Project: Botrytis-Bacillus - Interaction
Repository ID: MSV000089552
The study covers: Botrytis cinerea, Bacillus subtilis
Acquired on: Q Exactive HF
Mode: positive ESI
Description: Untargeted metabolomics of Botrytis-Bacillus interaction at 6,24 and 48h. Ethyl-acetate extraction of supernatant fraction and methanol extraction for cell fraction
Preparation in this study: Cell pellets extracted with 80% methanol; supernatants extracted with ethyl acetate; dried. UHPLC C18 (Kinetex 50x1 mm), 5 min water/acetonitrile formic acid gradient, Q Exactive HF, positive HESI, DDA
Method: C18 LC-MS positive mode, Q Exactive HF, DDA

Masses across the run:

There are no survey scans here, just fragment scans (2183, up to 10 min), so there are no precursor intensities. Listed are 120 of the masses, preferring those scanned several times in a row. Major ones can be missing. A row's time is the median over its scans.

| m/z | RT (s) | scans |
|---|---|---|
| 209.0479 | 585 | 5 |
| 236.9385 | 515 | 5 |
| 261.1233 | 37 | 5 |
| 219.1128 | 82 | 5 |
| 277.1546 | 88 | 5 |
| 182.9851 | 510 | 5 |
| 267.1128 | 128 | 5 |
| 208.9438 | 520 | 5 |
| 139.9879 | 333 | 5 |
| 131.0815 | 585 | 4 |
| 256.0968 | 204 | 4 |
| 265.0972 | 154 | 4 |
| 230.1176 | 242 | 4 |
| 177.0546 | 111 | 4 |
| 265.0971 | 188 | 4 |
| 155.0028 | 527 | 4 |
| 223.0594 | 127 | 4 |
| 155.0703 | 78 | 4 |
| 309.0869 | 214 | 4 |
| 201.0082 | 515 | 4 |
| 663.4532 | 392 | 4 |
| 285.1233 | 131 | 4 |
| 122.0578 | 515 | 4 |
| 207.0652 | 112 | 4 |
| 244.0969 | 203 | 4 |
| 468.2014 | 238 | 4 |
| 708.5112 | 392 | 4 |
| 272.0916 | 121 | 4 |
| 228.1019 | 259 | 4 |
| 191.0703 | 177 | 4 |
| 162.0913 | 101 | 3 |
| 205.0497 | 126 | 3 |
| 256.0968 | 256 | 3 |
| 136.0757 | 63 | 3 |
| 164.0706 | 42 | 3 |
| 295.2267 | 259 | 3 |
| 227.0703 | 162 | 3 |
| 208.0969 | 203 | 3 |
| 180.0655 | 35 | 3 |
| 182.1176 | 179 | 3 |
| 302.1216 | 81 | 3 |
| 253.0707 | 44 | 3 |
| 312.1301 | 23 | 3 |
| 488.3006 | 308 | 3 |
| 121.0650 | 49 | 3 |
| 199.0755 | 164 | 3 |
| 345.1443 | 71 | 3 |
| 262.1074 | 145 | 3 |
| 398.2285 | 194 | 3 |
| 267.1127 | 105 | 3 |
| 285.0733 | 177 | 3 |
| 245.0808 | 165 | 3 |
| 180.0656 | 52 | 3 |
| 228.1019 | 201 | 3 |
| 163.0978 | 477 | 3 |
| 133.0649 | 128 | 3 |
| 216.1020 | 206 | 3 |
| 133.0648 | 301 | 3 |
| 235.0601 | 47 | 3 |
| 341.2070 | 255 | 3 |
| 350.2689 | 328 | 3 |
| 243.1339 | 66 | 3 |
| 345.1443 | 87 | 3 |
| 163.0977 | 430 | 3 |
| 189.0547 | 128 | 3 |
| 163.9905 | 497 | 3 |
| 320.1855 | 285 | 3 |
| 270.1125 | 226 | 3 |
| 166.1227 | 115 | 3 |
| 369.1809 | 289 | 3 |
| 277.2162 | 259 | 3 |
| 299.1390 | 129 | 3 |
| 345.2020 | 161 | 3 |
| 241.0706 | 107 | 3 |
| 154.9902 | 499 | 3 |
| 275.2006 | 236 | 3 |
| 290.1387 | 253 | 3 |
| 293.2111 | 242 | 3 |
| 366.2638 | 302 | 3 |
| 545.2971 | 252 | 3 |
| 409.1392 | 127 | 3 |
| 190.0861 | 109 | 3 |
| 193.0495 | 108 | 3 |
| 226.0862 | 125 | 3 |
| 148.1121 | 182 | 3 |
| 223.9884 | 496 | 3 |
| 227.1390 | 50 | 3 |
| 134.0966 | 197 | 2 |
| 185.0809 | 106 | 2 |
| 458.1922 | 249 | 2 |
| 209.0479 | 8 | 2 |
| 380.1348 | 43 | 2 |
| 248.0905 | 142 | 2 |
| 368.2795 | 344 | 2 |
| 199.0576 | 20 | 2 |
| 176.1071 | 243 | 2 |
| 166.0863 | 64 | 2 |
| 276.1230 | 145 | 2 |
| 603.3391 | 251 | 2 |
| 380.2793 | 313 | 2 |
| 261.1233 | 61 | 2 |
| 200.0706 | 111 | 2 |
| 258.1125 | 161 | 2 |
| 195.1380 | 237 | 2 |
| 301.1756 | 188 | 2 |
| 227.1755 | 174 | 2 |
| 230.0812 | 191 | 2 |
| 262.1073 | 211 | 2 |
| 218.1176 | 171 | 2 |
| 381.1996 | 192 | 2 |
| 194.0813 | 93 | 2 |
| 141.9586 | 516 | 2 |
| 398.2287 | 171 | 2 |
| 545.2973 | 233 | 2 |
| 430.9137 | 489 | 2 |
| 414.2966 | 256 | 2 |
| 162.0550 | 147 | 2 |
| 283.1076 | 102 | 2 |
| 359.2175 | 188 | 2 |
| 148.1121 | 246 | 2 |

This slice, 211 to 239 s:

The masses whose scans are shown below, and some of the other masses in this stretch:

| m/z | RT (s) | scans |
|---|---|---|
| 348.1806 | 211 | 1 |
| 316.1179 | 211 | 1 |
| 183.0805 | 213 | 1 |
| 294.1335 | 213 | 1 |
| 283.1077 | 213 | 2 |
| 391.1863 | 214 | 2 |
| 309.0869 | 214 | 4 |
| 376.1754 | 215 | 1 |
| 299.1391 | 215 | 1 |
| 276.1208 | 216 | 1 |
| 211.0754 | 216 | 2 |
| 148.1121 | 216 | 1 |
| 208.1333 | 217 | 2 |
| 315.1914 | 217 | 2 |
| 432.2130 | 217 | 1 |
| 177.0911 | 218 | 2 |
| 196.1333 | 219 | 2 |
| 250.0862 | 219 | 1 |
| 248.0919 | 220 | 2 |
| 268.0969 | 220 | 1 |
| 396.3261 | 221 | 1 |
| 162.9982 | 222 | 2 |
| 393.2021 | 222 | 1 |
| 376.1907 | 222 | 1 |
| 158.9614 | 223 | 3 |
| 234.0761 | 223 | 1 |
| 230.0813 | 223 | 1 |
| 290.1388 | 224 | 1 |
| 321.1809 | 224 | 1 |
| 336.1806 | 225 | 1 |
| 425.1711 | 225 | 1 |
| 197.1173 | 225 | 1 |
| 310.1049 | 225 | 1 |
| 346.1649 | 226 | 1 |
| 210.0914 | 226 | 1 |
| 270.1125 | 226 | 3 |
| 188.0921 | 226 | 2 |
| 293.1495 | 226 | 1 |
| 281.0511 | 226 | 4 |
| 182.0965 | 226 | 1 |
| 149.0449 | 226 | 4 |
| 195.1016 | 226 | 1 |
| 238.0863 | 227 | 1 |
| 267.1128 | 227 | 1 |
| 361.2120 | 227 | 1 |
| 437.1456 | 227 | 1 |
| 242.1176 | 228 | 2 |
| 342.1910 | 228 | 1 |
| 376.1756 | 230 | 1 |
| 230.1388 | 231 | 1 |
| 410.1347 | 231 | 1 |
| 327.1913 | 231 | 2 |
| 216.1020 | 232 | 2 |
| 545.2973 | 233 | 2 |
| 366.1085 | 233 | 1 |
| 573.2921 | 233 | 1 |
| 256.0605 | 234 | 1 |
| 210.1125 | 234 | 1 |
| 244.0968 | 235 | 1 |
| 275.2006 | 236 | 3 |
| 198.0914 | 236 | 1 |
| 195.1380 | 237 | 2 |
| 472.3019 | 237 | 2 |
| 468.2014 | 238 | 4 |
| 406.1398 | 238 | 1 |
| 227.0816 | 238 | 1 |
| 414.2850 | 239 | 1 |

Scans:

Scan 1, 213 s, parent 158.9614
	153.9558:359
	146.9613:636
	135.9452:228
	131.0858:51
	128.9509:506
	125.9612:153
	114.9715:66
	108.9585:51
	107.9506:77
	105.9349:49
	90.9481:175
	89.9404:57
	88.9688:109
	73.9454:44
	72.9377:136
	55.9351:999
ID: Likely salt cluster ion. Estimated probability 0.80.

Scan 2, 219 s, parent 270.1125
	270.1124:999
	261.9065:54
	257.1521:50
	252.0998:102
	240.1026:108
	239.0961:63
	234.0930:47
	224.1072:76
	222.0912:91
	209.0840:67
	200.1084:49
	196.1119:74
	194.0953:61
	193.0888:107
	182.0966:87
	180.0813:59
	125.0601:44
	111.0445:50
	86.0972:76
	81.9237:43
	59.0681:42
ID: The ion is C16H16NO3+. Estimated probability 0.98.
Peak assignments:
- 270.1124 = precursor
- 240.1026 = C15H14NO2+ loss of CH2O
- 224.1072 = C15H14NO+ loss of CH2O2
- 222.0912 = C15H12NO+ loss of CH4O2
- 209.0840 = C14H11NO+•
- 200.1084 = C13H14NO+ loss of C3H2O2
- 196.1119 = C14H14N+ loss of C2H2O3
- 193.0888 = C14H11N+•
- 182.0966 = C13H12N+ loss of C3H4O3
- 180.0813 = C13H10N+ loss of C3H6O3
- 125.0601 = C7H9O2+
- 111.0445 = C6H7O2+

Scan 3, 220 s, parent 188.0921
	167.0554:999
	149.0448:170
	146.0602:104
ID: Likely siloxane background ion. Estimated probability 0.95.

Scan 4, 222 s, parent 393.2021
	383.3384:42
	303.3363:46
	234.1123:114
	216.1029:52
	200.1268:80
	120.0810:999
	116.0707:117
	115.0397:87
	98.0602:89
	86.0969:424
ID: Ion C20H29N2O6+, likely [M+H]+ of C20H28N2O6; structure open. Estimated probability 0.98. Class: Carboxylic acids and derivatives.
Chance of each structure for C20H28N2O6 [M+H]+:
- CC(C)CC(NC(=O)C(Cc1ccccc1)NC(=O)CCCC(=O)O)C(=O)O (in silico) (0.16)
- something else (0.84)
Peak assignments:
- 234.1123 = C13H16NO3+
- 216.1029 = C13H14NO2+
- 120.0810 = C8H10N+
- 116.0707 = C5H10NO2+
- 115.0397 = C5H7O3+
- 98.0602 = C5H8NO+
- 86.0969 = C5H12N+

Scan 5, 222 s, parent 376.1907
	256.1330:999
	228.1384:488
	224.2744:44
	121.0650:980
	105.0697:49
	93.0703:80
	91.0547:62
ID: Ion formula probably C24H26NO3+. Estimated probability 0.77.
Peak assignments:
- 256.1330 = C16H18NO2+
- 228.1384 = C15H18NO+
- 121.0650 = C8H9O+
- 105.0697 = C8H9+
- 93.0703 = C7H9+
- 91.0547 = C7H7+

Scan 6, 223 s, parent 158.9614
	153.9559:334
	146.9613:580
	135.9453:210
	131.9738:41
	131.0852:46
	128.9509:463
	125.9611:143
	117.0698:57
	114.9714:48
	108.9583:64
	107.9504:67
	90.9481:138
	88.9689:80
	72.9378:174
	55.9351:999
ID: Likely salt cluster ion. Estimated probability 0.80.

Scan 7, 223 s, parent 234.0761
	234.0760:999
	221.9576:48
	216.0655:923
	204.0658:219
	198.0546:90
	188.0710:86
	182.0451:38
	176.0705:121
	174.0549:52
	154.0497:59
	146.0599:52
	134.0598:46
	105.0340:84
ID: Ion C12H12NO4+, likely [M+H]+ of C12H11NO4; structure open. Estimated probability 0.86.
Peak assignments:
- 234.0760 = precursor
- 216.0655 = C12H10NO3+ loss of H2O
- 204.0658 = C11H10NO3+ loss of CH2O
- 198.0546 = C12H8NO2+ loss of 2 H2O
- 188.0710 = C11H10NO2+ loss of CH2O2
- 182.0451 = C8H8NO4+ loss of C4H4
- 176.0705 = C10H10NO2+ loss of C2H2O2
- 174.0549 = C10H8NO2+ loss of C2H4O2
- 154.0497 = C7H8NO3+ loss of C5H4O
- 146.0599 = C9H8NO+ loss of C3H4O3
- 134.0598 = C8H8NO+
- 105.0340 = C7H5O+

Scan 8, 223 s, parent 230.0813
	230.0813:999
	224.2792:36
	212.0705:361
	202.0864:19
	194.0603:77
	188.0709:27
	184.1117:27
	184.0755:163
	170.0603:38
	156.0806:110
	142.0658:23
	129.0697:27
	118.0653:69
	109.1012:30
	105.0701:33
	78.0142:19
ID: Losses from the precursor: H2O to 212.0705, 2 H2O to 194.0603, CH2O2 to 184.0755, C2H2O3 to 156.0806. Small ions: 142.0658 C10H8N+, 129.0697 C10H9+, 118.0653 C8H8N+, 105.0701 C8H9+.

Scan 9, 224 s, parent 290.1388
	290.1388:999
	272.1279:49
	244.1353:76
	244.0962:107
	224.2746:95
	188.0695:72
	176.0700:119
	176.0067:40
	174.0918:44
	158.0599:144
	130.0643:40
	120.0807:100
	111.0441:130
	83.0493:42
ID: Ion C16H20NO4+, likely [M+H]+ of C16H19NO4; structure open. Estimated probability 0.83.
Chance of each structure for C16H19NO4 [M+H]+:
- Cc1ccc(C)c2c1C(=O)N(C(CC(C)C)C(=O)O)C2=O (0.12)
- Balfourodine, COc1cccc2c(=O)c3c(n(C)c12)OC(C(C)(C)O)C3 (0.08)
- something else (0.80)
Peak assignments:
- 290.1388 = precursor
- 272.1279 = C16H18NO3+ loss of H2O
- 176.0700 = C10H10NO2+
- 174.0918 = C11H12NO+
- 158.0599 = C10H8NO+
- 120.0807 = C8H10N+
- 111.0441 = C6H7O2+
- 83.0493 = C5H7O+

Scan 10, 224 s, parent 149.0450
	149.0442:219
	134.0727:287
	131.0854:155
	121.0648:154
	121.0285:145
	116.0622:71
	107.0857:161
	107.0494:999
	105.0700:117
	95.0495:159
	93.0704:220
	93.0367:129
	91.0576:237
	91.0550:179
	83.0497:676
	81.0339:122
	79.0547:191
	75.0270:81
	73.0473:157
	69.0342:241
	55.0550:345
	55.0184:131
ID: Ion formula probably C5H9O5+.

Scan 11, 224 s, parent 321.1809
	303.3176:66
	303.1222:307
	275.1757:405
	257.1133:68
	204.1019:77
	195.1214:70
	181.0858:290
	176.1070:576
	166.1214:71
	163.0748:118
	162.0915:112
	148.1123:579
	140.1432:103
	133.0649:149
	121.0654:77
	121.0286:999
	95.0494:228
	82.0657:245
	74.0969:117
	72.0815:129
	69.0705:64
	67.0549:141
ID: The ion is C17H25N2O4+. Estimated probability 0.96.
Peak assignments:
- 275.1757 = C16H23N2O2+ loss of CH2O2
- 204.1019 = C12H14NO2+
- 181.0858 = C10H13O3+
- 176.1070 = C11H14NO+
- 163.0748 = C10H11O2+
- 162.0915 = C10H12NO+
- 148.1123 = C10H14N+
- 140.1432 = C9H18N+
- 133.0649 = C9H9O+
- 121.0654 = C8H9O+
- 121.0286 = C7H5O2+
- 95.0494 = C6H7O+
- 82.0657 = C5H8N+
- 74.0969 = C4H12N+
- 72.0815 = C4H10N+
- 69.0705 = C5H9+
- 67.0549 = C5H7+

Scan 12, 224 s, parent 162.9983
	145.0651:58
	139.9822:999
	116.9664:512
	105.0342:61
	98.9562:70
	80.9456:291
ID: Likely inorganic or metal-containing ion. Estimated probability 0.80.

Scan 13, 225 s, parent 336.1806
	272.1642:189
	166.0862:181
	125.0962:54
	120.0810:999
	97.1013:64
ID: Ion C18H26NO5+, likely [M+H]+ of C18H25NO5; structure open. Estimated probability 0.99. Class: Carboxylic acids and derivatives.
Chance of each structure for C18H25NO5 [M+H]+:
- 9-[[(1S)-1-carboxy-2-phenylethyl]amino]-9-oxononanoic acid, O=C(O)CCCCCCCC(=O)NC(Cc1ccccc1)C(=O)O (in silico) (0.21)
- something else (0.79)
Peak assignments:
- 272.1642 = C17H22NO2+ loss of CH2O2 + H2O
- 166.0862 = C9H12NO2+
- 125.0962 = C8H13O+
- 120.0810 = C8H10N+
- 97.1013 = C7H13+

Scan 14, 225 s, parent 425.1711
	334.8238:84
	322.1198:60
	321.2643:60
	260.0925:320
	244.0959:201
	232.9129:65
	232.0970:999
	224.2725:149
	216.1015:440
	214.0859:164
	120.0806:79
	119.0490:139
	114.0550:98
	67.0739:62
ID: Ion C23H25N2O6+, likely [M+H]+ of C23H24N2O6; structure open. Estimated probability 0.82. Class: Carboxylic acids and derivatives.
Peak assignments:
- 260.0925 = C14H14NO4+
- 232.0970 = C13H14NO3+
- 216.1015 = C13H14NO2+
- 214.0859 = C13H12NO2+
- 120.0806 = C8H10N+
- 119.0490 = C8H7O+
- 114.0550 = C5H8NO2+

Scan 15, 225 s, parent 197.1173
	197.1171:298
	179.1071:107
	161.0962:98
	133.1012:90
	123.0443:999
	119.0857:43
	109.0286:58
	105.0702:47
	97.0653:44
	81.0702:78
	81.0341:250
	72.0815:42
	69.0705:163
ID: The ion is C11H17O3+. Estimated probability 1.00.
Peak assignments:
- 197.1171 = precursor
- 179.1071 = C11H15O2+ loss of H2O
- 161.0962 = C11H13O+ loss of 2 H2O
- 133.1012 = C10H13+ loss of CH2O2 + H2O
- 123.0443 = C7H7O2+ loss of C4H10O
- 119.0857 = C9H11+ loss of C2H6O3
- 109.0286 = C6H5O2+ loss of C5H12O
- 105.0702 = C8H9+ loss of C3H8O3
- 97.0653 = C6H9O+
- 81.0702 = C6H9+
- 81.0341 = C5H5O+
- 69.0705 = C5H9+

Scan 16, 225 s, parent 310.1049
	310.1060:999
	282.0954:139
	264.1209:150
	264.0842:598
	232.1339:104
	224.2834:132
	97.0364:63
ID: The ion is C16H17NNaO4+. This ion alone may not settle the call. Much of the strong signal is not assigned to this ion.

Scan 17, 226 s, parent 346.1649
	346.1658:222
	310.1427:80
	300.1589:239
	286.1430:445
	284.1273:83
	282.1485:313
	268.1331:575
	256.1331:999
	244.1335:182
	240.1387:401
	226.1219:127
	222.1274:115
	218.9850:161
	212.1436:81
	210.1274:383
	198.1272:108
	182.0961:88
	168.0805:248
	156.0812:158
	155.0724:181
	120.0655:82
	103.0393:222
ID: Ion C19H24NO5+, likely [M+H]+ of C19H23NO5; structure open. Estimated probability 0.90.
Peak assignments:
- 346.1658 = precursor
- 282.1485 = C18H20NO2+ loss of CH2O2 + H2O
- 268.1331 = C17H18NO2+ loss of C2H6O3
- 256.1331 = C16H18NO2+ loss of C3H6O3
- 244.1335 = C15H18NO2+
- 240.1387 = C16H18NO+
- 222.1274 = C16H16N+
- 212.1436 = C15H18N+
- 210.1274 = C15H16N+
- 182.0961 = C13H12N+
- 168.0805 = C12H10N+
- 156.0812 = C11H10N+
- 155.0724 = C11H9N+•
- 120.0655 = C4H10NO3+
- 103.0393 = C4H7O3+

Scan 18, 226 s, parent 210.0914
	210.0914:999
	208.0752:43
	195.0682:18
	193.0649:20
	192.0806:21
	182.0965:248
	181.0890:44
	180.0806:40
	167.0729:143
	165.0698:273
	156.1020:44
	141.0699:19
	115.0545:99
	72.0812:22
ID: The ion is C14H12NO+. Estimated probability 1.00.
Peak assignments:
- 210.0914 = precursor
- 193.0649 = C14H9O+ loss of NH3
- 192.0806 = C14H10N+ loss of H2O
- 182.0965 = C13H12N+ loss of CO
- 181.0890 = C13H11N+•
- 180.0806 = C13H10N+ loss of CH2O
- 167.0729 = C12H9N+•
- 165.0698 = C13H9+ loss of CH3NO
- 141.0699 = C11H9+ loss of C3H3NO
- 115.0545 = C9H7+ loss of C5H5NO

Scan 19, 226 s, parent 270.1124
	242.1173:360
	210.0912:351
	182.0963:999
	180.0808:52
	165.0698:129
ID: Ion C16H16NO3+, likely [M+H]+ of C16H15NO3; structure open. Estimated probability 0.98.
Peak assignments:
- 242.1173 = C15H16NO2+ loss of CO
- 210.0912 = C14H12NO+ loss of C2H4O2
- 182.0963 = C13H12N+ loss of C3H4O3
- 180.0808 = C13H10N+ loss of C3H6O3
- 165.0698 = C13H9+

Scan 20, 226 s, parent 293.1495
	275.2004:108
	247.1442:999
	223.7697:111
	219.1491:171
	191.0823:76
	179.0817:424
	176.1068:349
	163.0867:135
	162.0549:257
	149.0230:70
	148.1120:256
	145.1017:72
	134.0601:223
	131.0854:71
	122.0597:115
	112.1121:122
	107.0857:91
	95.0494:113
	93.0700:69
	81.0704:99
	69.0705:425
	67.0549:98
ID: The ion is C15H21N2O4+. Estimated probability 0.98. Class: Carboxylic acids and derivatives.
Peak assignments:
- 247.1442 = C14H19N2O2+ loss of CH2O2
- 219.1491 = C13H19N2O+ loss of C2H2O3
- 191.0823 = C10H11N2O2+
- 179.0817 = C9H11N2O2+
- 176.1068 = C11H14NO+
- 163.0867 = C9H11N2O+
- 162.0549 = C9H8NO2+
- 149.0230 = C8H5O3+
- 148.1120 = C10H14N+
- 145.1017 = C11H13+
- 134.0601 = C8H8NO+
- 131.0854 = C10H11+
- 122.0597 = C7H8NO+
- 112.1121 = C7H14N+
- 107.0857 = C8H11+
- 95.0494 = C6H7O+
- 93.0700 = C7H9+
- 81.0704 = C6H9+
- 69.0705 = C5H9+
- 67.0549 = C5H7+

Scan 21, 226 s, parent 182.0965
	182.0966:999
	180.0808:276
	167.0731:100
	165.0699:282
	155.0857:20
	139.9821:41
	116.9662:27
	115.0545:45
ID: The ion is C13H12N+. Estimated probability 1.00.
Peak assignments:
- 182.0966 = precursor
- 167.0731 = C12H9N+•
- 165.0699 = C13H9+ loss of NH3
- 155.0857 = C12H11+ loss of HCN
- 115.0545 = C9H7+ loss of C4H5N

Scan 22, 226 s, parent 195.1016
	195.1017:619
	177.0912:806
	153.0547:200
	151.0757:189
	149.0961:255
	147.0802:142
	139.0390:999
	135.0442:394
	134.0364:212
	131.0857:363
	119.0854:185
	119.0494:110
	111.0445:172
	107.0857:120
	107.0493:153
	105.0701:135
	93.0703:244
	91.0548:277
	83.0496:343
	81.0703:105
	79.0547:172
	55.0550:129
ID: Ion C11H15O3+, likely [M+H]+ of C11H14O3; structure open. Estimated probability 0.76.
Peak assignments:
- 195.1017 = precursor
- 177.0912 = C11H13O2+ loss of H2O
- 153.0547 = C8H9O3+ loss of C3H6
- 151.0757 = C9H11O2+ loss of C2H4O
- 149.0961 = C10H13O+ loss of CH2O2
- 147.0802 = C10H11O+ loss of CH4O2
- 139.0390 = C7H7O3+ loss of C4H8
- 135.0442 = C8H7O2+ loss of C3H8O
- 134.0364 = C8H6O2+•
- 131.0857 = C10H11+ loss of CH2O2 + H2O
- 119.0854 = C9H11+ loss of C2H4O3
- 119.0494 = C8H7O+ loss of C3H8O2
- 111.0445 = C6H7O2+ loss of C5H8O
- 107.0857 = C8H11+ loss of C3H4O3
- 107.0493 = C7H7O+ loss of C4H8O2
- 105.0701 = C8H9+ loss of C3H6O3
- 93.0703 = C7H9+
- 91.0548 = C7H7+
- 83.0496 = C5H7O+
- 81.0703 = C6H9+
- 79.0547 = C6H7+
- 55.0550 = C4H7+

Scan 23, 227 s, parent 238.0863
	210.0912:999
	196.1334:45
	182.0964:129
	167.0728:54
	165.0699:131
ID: The ion is C15H12NO2+. Estimated probability 1.00.
Peak assignments:
- 210.0912 = C14H12NO+ loss of CO
- 182.0964 = C13H12N+ loss of C2O2
- 165.0699 = C13H9+ loss of C2H3NO2

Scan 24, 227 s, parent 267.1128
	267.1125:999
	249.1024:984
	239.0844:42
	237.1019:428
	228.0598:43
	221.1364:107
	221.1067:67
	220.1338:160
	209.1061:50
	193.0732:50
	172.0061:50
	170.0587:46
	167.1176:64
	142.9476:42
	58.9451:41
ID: Ion formula probably C16H15N2O2+. This ion alone may not settle the call. Estimated probability 0.61.
Peak assignments:
- 267.1125 = precursor
- 249.1024 = C16H13N2O+ loss of H2O
- 237.1019 = C15H13N2O+ loss of CH2O

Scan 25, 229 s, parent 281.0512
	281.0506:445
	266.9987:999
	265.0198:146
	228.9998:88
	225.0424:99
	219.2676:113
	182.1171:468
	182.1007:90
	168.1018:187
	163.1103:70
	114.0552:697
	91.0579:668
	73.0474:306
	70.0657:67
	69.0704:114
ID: Likely siloxane background ion. Estimated probability 0.95.

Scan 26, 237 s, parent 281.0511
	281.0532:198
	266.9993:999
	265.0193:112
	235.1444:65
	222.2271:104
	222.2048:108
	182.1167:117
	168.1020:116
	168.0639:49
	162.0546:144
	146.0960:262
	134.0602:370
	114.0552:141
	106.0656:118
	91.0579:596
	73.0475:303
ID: Likely siloxane background ion. Estimated probability 0.95.

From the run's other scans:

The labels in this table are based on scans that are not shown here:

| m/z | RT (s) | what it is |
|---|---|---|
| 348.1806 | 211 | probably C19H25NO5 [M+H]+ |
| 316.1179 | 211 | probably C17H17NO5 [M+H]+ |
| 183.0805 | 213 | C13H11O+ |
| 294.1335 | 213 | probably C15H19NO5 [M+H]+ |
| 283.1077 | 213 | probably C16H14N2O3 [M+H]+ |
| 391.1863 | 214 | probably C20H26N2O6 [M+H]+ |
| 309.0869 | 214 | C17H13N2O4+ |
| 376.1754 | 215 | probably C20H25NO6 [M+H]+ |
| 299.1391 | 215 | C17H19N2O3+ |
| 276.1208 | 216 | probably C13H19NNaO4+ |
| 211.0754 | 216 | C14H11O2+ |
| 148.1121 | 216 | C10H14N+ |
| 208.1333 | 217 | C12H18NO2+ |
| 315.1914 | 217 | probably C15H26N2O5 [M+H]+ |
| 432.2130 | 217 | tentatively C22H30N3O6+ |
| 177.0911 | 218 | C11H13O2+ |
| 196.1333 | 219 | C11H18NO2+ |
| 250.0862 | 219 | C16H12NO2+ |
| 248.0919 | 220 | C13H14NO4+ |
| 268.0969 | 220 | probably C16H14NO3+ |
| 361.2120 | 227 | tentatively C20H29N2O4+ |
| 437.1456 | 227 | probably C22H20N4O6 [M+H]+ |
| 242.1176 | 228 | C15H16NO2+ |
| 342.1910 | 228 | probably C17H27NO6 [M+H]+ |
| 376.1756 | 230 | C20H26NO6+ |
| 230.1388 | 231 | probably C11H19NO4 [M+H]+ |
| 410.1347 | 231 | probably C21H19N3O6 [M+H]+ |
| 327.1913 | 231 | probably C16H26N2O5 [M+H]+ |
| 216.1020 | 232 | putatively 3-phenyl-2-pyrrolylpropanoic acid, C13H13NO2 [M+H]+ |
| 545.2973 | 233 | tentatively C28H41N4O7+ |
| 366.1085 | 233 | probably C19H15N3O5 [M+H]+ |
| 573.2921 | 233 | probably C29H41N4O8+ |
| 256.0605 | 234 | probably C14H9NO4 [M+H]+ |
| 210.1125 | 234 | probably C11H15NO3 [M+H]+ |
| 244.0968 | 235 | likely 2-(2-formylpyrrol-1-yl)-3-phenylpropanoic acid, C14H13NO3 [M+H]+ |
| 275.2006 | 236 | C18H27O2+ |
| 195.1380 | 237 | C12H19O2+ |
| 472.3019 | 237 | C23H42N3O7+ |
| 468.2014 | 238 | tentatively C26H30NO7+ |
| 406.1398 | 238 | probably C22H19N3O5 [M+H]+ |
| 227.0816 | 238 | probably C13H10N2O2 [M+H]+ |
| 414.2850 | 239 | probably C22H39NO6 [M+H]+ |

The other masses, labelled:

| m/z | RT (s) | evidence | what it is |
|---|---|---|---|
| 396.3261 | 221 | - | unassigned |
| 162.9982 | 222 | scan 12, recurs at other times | probably an inorganic or metal-containing ion (perhaps background, or a peak's tail) |
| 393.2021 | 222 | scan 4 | probably C20H28N2O6 [M+H]+ |
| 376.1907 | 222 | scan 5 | tentatively C24H26NO3+ |
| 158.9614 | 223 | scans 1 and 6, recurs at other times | probably a salt cluster ion (perhaps background, or a peak's tail) |
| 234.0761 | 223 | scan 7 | probably C12H11NO4 [M+H]+ |
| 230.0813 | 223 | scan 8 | unassigned |
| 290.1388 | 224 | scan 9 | probably C16H19NO4 [M+H]+ |
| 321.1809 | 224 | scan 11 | C17H25N2O4+ |
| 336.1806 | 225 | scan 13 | probably C18H25NO5 [M+H]+ |
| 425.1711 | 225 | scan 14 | probably C23H24N2O6 [M+H]+ |
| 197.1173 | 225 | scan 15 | C11H17O3+ |
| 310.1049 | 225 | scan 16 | probably C16H17NNaO4+ (the spectrum may be mixed) |
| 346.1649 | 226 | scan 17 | probably C19H23NO5 [M+H]+ |
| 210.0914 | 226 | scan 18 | C14H12NO+ |
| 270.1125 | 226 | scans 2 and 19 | probably C16H15NO3 [M+H]+ |
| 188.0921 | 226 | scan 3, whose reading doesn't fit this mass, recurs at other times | unassigned (perhaps background, or a peak's tail) |
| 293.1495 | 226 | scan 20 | C15H21N2O4+ |
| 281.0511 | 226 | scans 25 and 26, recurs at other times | probably a siloxane background ion (perhaps background, or a peak's tail) |
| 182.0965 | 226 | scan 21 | C13H12N+ |
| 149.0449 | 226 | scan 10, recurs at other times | tentatively C5H9O5+ (perhaps background, or a peak's tail) |
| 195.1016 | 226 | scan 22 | probably C11H14O3 [M+H]+ |
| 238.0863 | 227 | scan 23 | C15H12NO2+ |
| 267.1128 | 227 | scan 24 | tentatively C16H15N2O2+ |
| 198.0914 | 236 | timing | probably [M+H-H2O]+ of the molecule that gives 216.1020 (putatively 3-phenyl-2-pyrrolylpropanoic acid) |

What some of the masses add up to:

- At 232 s, 2 masses probably come from one molecule, putatively 3-phenyl-2-pyrrolylpropanoic acid (C13H13NO2): 216.1020 [M+H]+ and 198.0914 [M+H-H2O]+.